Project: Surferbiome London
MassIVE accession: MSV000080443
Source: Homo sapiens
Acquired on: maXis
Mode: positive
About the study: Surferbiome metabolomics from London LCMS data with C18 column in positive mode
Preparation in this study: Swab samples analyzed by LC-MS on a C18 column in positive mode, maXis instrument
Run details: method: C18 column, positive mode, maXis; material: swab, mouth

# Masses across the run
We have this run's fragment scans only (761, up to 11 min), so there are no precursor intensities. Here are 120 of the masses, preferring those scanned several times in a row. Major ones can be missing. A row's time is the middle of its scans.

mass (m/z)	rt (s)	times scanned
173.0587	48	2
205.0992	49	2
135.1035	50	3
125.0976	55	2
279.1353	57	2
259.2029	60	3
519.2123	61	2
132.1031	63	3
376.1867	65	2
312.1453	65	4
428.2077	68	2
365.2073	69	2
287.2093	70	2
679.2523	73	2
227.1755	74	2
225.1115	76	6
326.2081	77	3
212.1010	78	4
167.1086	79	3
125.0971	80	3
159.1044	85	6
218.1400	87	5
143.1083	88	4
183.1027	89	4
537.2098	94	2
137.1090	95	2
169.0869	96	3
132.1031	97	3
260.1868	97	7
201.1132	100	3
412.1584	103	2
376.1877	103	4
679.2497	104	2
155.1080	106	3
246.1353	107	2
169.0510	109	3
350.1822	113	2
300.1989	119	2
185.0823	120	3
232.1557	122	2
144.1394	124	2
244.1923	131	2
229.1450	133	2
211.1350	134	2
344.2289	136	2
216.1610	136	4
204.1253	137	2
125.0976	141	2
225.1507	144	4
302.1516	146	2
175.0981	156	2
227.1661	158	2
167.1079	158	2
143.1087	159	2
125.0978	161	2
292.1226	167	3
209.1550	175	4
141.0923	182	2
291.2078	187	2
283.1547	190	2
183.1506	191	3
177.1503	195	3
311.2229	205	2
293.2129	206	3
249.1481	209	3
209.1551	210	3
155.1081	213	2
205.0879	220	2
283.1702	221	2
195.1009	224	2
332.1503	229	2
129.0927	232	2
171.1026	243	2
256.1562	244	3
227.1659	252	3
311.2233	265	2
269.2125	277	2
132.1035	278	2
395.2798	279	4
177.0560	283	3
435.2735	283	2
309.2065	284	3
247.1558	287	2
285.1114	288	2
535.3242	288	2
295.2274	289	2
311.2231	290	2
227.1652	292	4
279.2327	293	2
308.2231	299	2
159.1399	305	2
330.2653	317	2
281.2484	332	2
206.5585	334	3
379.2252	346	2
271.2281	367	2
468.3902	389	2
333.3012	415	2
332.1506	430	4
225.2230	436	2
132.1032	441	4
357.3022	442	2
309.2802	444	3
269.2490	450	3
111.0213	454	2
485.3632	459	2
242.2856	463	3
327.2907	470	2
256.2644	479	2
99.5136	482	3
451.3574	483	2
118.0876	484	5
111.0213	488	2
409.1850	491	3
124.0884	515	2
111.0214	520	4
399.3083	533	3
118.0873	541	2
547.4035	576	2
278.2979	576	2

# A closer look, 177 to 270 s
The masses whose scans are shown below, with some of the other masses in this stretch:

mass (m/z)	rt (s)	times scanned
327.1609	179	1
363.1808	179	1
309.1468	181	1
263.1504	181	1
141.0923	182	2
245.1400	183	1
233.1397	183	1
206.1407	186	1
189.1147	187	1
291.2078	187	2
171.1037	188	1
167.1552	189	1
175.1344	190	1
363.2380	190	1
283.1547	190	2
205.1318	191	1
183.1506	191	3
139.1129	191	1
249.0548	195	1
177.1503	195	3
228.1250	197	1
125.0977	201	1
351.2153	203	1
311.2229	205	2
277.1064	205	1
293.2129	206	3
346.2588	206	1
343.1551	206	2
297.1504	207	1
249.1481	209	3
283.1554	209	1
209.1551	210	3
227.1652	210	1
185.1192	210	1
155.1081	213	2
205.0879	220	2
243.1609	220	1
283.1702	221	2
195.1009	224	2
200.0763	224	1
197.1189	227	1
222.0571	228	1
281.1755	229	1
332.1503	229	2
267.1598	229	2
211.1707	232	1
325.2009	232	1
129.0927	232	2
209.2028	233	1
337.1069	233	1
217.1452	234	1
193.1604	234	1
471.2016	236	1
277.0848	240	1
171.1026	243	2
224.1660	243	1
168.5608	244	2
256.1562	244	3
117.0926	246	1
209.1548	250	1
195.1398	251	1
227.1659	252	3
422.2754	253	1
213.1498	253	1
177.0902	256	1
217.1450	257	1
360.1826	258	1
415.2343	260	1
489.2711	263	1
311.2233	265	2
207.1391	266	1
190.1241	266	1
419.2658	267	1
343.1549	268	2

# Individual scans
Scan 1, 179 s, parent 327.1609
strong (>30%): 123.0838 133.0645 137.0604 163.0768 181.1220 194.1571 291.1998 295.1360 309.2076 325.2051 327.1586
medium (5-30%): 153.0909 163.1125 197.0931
Composition C20H23O4+; not identified further. This scan alone may not settle the call.

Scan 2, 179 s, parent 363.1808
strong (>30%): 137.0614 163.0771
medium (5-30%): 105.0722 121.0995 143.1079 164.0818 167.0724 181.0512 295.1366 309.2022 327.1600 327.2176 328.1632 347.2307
Composition C20H27O6+; not identified further. Much of the strong signal is not assigned to this ion.

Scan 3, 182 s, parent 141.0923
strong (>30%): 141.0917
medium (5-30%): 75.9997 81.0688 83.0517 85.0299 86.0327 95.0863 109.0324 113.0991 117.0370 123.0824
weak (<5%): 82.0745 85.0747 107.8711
Neutral losses: CH2O2 to 95.0863, C4H8 to 85.0299.

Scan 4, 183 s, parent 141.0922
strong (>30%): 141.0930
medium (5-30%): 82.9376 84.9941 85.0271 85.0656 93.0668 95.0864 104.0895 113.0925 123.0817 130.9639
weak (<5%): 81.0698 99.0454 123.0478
Neutral losses: H2O to 123.0817, C3H6 to 99.0454, CH2O2 to 95.0864, C2H4O2 to 81.0698. By mass alone: 81.0698 C6H9+.

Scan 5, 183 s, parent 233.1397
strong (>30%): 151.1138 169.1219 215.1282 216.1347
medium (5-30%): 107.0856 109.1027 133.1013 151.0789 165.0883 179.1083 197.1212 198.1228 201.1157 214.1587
Composition C11H21O5+; not identified further. This scan alone may not settle the call.

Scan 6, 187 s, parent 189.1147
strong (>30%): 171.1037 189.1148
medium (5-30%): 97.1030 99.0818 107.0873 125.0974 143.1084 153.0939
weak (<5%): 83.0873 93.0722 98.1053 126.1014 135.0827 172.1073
Neutral losses: H2O to 171.1037, CH2O2 to 143.1084, CH2O2 + H2O to 125.0974.

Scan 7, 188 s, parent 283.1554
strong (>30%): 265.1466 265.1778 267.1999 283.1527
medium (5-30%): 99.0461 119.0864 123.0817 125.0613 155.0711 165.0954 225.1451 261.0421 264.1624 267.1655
Tentative composition C15H23O5+. This scan alone may not settle the call. Much of the strong signal is not assigned to this ion.

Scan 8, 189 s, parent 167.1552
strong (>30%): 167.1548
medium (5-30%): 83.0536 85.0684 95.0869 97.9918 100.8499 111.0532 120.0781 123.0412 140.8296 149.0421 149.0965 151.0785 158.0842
Tentative composition C10H19N2+. The call may need more than this one scan.

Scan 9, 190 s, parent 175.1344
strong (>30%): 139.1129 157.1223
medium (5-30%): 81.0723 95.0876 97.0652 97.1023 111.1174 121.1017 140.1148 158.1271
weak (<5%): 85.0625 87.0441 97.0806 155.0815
Neutral losses: H2O to 157.1223, 2 H2O to 139.1129, 3 H2O to 121.1017, CH2O2 + H2O to 111.1174. By mass alone: 157.1223 C9H17O2+, 121.1017 C9H13+, 111.1174 C8H15+.

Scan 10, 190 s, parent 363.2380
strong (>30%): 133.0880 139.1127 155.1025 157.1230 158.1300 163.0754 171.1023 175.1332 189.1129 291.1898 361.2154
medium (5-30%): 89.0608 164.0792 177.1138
Unknown.

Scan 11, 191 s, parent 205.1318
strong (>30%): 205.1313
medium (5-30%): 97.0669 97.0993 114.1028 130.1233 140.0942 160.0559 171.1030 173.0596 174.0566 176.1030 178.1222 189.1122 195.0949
Composition C10H18N2NaO+; not identified further. This ion alone may not settle the call.

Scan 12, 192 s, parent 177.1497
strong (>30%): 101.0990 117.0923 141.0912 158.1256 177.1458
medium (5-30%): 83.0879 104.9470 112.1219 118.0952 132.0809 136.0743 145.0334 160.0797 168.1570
Unassigned.

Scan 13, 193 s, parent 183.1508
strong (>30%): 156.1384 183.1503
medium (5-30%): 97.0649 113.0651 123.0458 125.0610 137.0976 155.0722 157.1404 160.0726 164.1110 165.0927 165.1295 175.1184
Neutral losses: HCN to 156.1384. By mass alone: 156.1384 C9H18NO+, 97.0649 C6H9O+.

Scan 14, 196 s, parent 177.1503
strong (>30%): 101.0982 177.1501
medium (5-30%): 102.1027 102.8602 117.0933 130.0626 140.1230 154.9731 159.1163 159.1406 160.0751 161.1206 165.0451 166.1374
No confident match or formula.

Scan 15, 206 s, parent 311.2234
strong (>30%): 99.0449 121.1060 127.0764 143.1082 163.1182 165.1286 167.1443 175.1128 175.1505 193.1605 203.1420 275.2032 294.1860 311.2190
Tentative composition C18H31O4+. This scan alone may not settle the call.

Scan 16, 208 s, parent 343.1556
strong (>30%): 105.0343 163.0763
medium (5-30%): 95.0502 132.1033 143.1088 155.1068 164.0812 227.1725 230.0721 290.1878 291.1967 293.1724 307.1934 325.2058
Tentative composition C20H23O5+.

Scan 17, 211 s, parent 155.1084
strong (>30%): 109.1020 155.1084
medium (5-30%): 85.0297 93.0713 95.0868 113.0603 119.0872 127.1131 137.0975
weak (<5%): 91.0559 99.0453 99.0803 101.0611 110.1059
Neutral losses: H2O to 137.0975, 2 H2O to 119.0872, CH2O2 to 109.1020, C2H4O2 to 95.0868. By mass alone: 99.0803 C6H11O+.

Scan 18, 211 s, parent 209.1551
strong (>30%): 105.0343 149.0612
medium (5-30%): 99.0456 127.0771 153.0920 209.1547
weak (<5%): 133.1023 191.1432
Tentative composition C13H21O2+. This scan alone may not settle the call. Much of the strong signal is not assigned to this ion.

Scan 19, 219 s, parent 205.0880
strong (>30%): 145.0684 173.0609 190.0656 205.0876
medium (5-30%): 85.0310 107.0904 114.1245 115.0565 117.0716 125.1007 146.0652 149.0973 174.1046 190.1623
Neutral losses: CH4O to 173.0609.

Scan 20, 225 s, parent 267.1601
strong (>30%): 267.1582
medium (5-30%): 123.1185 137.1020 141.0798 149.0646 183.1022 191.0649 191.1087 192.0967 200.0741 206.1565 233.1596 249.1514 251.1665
Tentative composition C15H23O4+. This scan alone may not settle the call.

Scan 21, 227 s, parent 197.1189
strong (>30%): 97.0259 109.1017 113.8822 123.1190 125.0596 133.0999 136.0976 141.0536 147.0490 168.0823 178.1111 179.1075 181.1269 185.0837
Tentative composition C11H17O3+. This scan alone may not settle the call. Much of the strong signal is not assigned to this ion.

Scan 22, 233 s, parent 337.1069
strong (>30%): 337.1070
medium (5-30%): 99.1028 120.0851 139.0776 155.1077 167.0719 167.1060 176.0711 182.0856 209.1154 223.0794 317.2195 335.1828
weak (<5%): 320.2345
No confident match or formula.

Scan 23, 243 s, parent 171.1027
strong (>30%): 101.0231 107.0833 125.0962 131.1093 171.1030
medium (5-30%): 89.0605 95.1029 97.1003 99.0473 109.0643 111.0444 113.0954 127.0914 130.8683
Neutral losses: CH2O2 to 125.0962. By mass alone: 125.0962 C8H13O+, 111.0444 C6H7O2+, 101.0231 C4H5O3+, 97.1003 C7H13+.

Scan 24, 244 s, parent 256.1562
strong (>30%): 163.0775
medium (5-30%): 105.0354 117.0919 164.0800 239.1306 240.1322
Composition C13H22NO4+; not identified further. This scan alone may not settle the call. Much of the strong signal is not assigned to this ion.

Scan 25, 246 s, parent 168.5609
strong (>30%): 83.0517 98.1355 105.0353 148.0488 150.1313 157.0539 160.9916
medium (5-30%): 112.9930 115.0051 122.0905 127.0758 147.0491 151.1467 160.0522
Not annotated.

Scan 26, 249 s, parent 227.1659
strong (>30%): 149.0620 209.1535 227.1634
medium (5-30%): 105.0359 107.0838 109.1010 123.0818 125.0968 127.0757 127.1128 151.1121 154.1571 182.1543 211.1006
Tentative composition C13H23O3+. This scan alone may not settle the call.

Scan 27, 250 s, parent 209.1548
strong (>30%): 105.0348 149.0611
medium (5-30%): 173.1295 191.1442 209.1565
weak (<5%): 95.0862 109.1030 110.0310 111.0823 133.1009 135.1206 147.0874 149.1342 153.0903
Tentative composition C13H21O2+. This scan alone may not settle the call. Much of the strong signal is not assigned to this ion.

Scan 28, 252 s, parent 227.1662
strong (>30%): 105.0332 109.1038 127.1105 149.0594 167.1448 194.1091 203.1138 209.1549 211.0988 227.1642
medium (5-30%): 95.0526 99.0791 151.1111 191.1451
Neutral losses: H2O to 209.1549, 2 H2O to 191.1451, C2H4O2 to 167.1448.

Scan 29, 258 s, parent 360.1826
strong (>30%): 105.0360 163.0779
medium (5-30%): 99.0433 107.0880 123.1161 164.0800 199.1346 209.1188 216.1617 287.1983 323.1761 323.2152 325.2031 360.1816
Tentative composition C20H26NO5+. This scan alone may not settle the call. Much of the strong signal is not assigned to this ion.

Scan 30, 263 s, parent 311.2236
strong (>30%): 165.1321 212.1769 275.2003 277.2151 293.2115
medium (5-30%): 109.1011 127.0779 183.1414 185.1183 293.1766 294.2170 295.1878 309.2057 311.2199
Tentative composition C18H31O4+. This scan alone may not settle the call.

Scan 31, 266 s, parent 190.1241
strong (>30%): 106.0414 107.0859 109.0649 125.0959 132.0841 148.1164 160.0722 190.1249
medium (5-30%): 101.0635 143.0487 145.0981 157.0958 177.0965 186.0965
By mass alone: 109.0649 C7H9O+, 107.0859 C8H11+.

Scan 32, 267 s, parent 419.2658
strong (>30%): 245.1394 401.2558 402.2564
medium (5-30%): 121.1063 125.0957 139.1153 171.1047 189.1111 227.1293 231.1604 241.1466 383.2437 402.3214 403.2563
Tentative composition C22H35N4O4+.

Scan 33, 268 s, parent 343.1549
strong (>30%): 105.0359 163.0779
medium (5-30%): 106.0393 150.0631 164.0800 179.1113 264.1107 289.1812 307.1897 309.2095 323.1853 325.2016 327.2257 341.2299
Tentative composition C20H23O5+. Much of the strong signal is not assigned to this ion.

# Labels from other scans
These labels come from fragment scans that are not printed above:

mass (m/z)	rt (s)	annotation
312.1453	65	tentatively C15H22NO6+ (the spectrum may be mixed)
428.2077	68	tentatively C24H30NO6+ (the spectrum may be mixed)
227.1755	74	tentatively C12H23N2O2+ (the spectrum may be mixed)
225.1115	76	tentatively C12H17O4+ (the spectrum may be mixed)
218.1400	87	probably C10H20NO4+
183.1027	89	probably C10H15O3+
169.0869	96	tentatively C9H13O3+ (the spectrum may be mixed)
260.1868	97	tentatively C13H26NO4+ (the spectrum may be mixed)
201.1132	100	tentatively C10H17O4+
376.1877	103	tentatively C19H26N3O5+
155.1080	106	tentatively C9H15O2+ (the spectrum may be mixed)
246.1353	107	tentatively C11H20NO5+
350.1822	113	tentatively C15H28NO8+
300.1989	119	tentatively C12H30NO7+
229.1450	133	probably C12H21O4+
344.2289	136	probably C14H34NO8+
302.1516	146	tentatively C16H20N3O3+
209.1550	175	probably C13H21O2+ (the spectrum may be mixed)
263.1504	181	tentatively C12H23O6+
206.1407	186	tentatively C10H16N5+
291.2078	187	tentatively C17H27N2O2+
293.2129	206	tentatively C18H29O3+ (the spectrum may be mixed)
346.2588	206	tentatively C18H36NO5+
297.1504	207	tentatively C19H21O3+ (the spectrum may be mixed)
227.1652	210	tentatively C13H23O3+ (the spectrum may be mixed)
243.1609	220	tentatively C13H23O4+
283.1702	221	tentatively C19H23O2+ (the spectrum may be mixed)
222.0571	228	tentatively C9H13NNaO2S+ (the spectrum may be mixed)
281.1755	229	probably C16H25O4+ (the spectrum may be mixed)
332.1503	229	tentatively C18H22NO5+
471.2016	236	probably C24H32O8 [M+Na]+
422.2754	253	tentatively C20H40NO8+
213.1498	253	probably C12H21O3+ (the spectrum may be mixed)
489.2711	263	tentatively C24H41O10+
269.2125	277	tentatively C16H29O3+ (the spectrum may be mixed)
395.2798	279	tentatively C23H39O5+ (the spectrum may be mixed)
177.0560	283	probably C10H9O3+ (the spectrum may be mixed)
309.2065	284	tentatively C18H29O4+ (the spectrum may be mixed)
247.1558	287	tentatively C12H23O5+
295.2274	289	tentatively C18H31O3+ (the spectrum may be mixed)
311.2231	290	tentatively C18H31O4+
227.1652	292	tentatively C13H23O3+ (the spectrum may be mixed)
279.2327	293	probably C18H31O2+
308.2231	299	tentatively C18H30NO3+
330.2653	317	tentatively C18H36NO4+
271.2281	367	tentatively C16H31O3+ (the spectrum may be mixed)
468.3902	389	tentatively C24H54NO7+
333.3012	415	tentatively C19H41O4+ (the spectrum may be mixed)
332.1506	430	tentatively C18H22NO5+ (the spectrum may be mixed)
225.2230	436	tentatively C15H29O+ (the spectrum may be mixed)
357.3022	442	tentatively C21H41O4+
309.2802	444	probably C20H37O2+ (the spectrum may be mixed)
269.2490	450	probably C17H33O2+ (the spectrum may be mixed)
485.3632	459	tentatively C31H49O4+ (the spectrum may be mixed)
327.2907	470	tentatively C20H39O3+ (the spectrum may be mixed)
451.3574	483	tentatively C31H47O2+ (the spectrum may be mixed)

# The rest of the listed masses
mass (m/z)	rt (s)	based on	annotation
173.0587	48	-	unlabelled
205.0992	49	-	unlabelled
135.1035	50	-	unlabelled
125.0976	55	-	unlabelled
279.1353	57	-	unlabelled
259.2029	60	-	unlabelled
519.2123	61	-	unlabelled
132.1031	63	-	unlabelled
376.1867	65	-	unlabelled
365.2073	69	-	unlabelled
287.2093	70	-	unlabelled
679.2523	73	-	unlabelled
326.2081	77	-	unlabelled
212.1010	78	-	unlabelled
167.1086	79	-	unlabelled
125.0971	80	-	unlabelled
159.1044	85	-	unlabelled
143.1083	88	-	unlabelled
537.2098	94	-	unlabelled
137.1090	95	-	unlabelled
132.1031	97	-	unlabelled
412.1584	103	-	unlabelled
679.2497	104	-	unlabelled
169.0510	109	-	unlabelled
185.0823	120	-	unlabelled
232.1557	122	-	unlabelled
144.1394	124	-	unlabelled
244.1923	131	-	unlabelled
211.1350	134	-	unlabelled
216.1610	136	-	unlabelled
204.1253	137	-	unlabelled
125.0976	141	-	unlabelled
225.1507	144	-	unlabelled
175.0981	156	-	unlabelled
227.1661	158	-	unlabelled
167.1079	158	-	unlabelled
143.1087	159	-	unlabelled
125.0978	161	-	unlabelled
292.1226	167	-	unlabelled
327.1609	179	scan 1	probably C20H23O4+
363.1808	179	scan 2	probably C20H27O6+ (the spectrum may be mixed)
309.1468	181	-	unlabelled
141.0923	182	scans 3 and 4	unlabelled
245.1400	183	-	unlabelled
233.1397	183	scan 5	probably C11H21O5+
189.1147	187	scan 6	unlabelled
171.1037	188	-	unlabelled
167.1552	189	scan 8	tentatively C10H19N2+
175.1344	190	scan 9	unlabelled
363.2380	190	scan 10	unlabelled
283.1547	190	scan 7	tentatively C15H23O5+ (the spectrum may be mixed)
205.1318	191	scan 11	probably C10H18N2NaO+
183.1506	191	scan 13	unlabelled
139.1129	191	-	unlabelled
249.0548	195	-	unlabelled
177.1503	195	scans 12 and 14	unlabelled
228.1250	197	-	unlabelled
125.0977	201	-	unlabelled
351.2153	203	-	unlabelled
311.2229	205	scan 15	tentatively C18H31O4+
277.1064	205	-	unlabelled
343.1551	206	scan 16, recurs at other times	tentatively C20H23O5+ (perhaps background, or a peak's tail)
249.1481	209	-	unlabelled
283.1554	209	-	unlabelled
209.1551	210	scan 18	tentatively C13H21O2+ (the spectrum may be mixed)
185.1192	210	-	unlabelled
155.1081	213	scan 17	unlabelled
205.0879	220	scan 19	unlabelled
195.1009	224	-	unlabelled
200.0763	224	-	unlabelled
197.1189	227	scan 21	tentatively C11H17O3+ (the spectrum may be mixed)
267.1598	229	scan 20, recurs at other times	tentatively C15H23O4+ (perhaps background, or a peak's tail)
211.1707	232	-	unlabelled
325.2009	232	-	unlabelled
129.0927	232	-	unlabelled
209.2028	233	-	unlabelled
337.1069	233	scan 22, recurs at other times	unlabelled (perhaps background, or a peak's tail)
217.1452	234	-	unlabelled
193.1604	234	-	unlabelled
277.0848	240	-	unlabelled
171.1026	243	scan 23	unlabelled
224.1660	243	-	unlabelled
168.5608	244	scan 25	unlabelled
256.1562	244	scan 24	probably C13H22NO4+ (the spectrum may be mixed)
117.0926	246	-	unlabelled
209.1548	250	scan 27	tentatively C13H21O2+ (the spectrum may be mixed)
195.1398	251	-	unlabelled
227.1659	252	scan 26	tentatively C13H23O3+
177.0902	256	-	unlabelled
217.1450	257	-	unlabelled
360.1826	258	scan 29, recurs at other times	tentatively C20H26NO5+ (the spectrum may be mixed) (perhaps background, or a peak's tail)
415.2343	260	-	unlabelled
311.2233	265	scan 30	tentatively C18H31O4+
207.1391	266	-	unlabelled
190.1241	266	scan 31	unlabelled
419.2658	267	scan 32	tentatively C22H35N4O4+
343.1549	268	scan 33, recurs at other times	tentatively C20H23O5+ (the spectrum may be mixed) (perhaps background, or a peak's tail)
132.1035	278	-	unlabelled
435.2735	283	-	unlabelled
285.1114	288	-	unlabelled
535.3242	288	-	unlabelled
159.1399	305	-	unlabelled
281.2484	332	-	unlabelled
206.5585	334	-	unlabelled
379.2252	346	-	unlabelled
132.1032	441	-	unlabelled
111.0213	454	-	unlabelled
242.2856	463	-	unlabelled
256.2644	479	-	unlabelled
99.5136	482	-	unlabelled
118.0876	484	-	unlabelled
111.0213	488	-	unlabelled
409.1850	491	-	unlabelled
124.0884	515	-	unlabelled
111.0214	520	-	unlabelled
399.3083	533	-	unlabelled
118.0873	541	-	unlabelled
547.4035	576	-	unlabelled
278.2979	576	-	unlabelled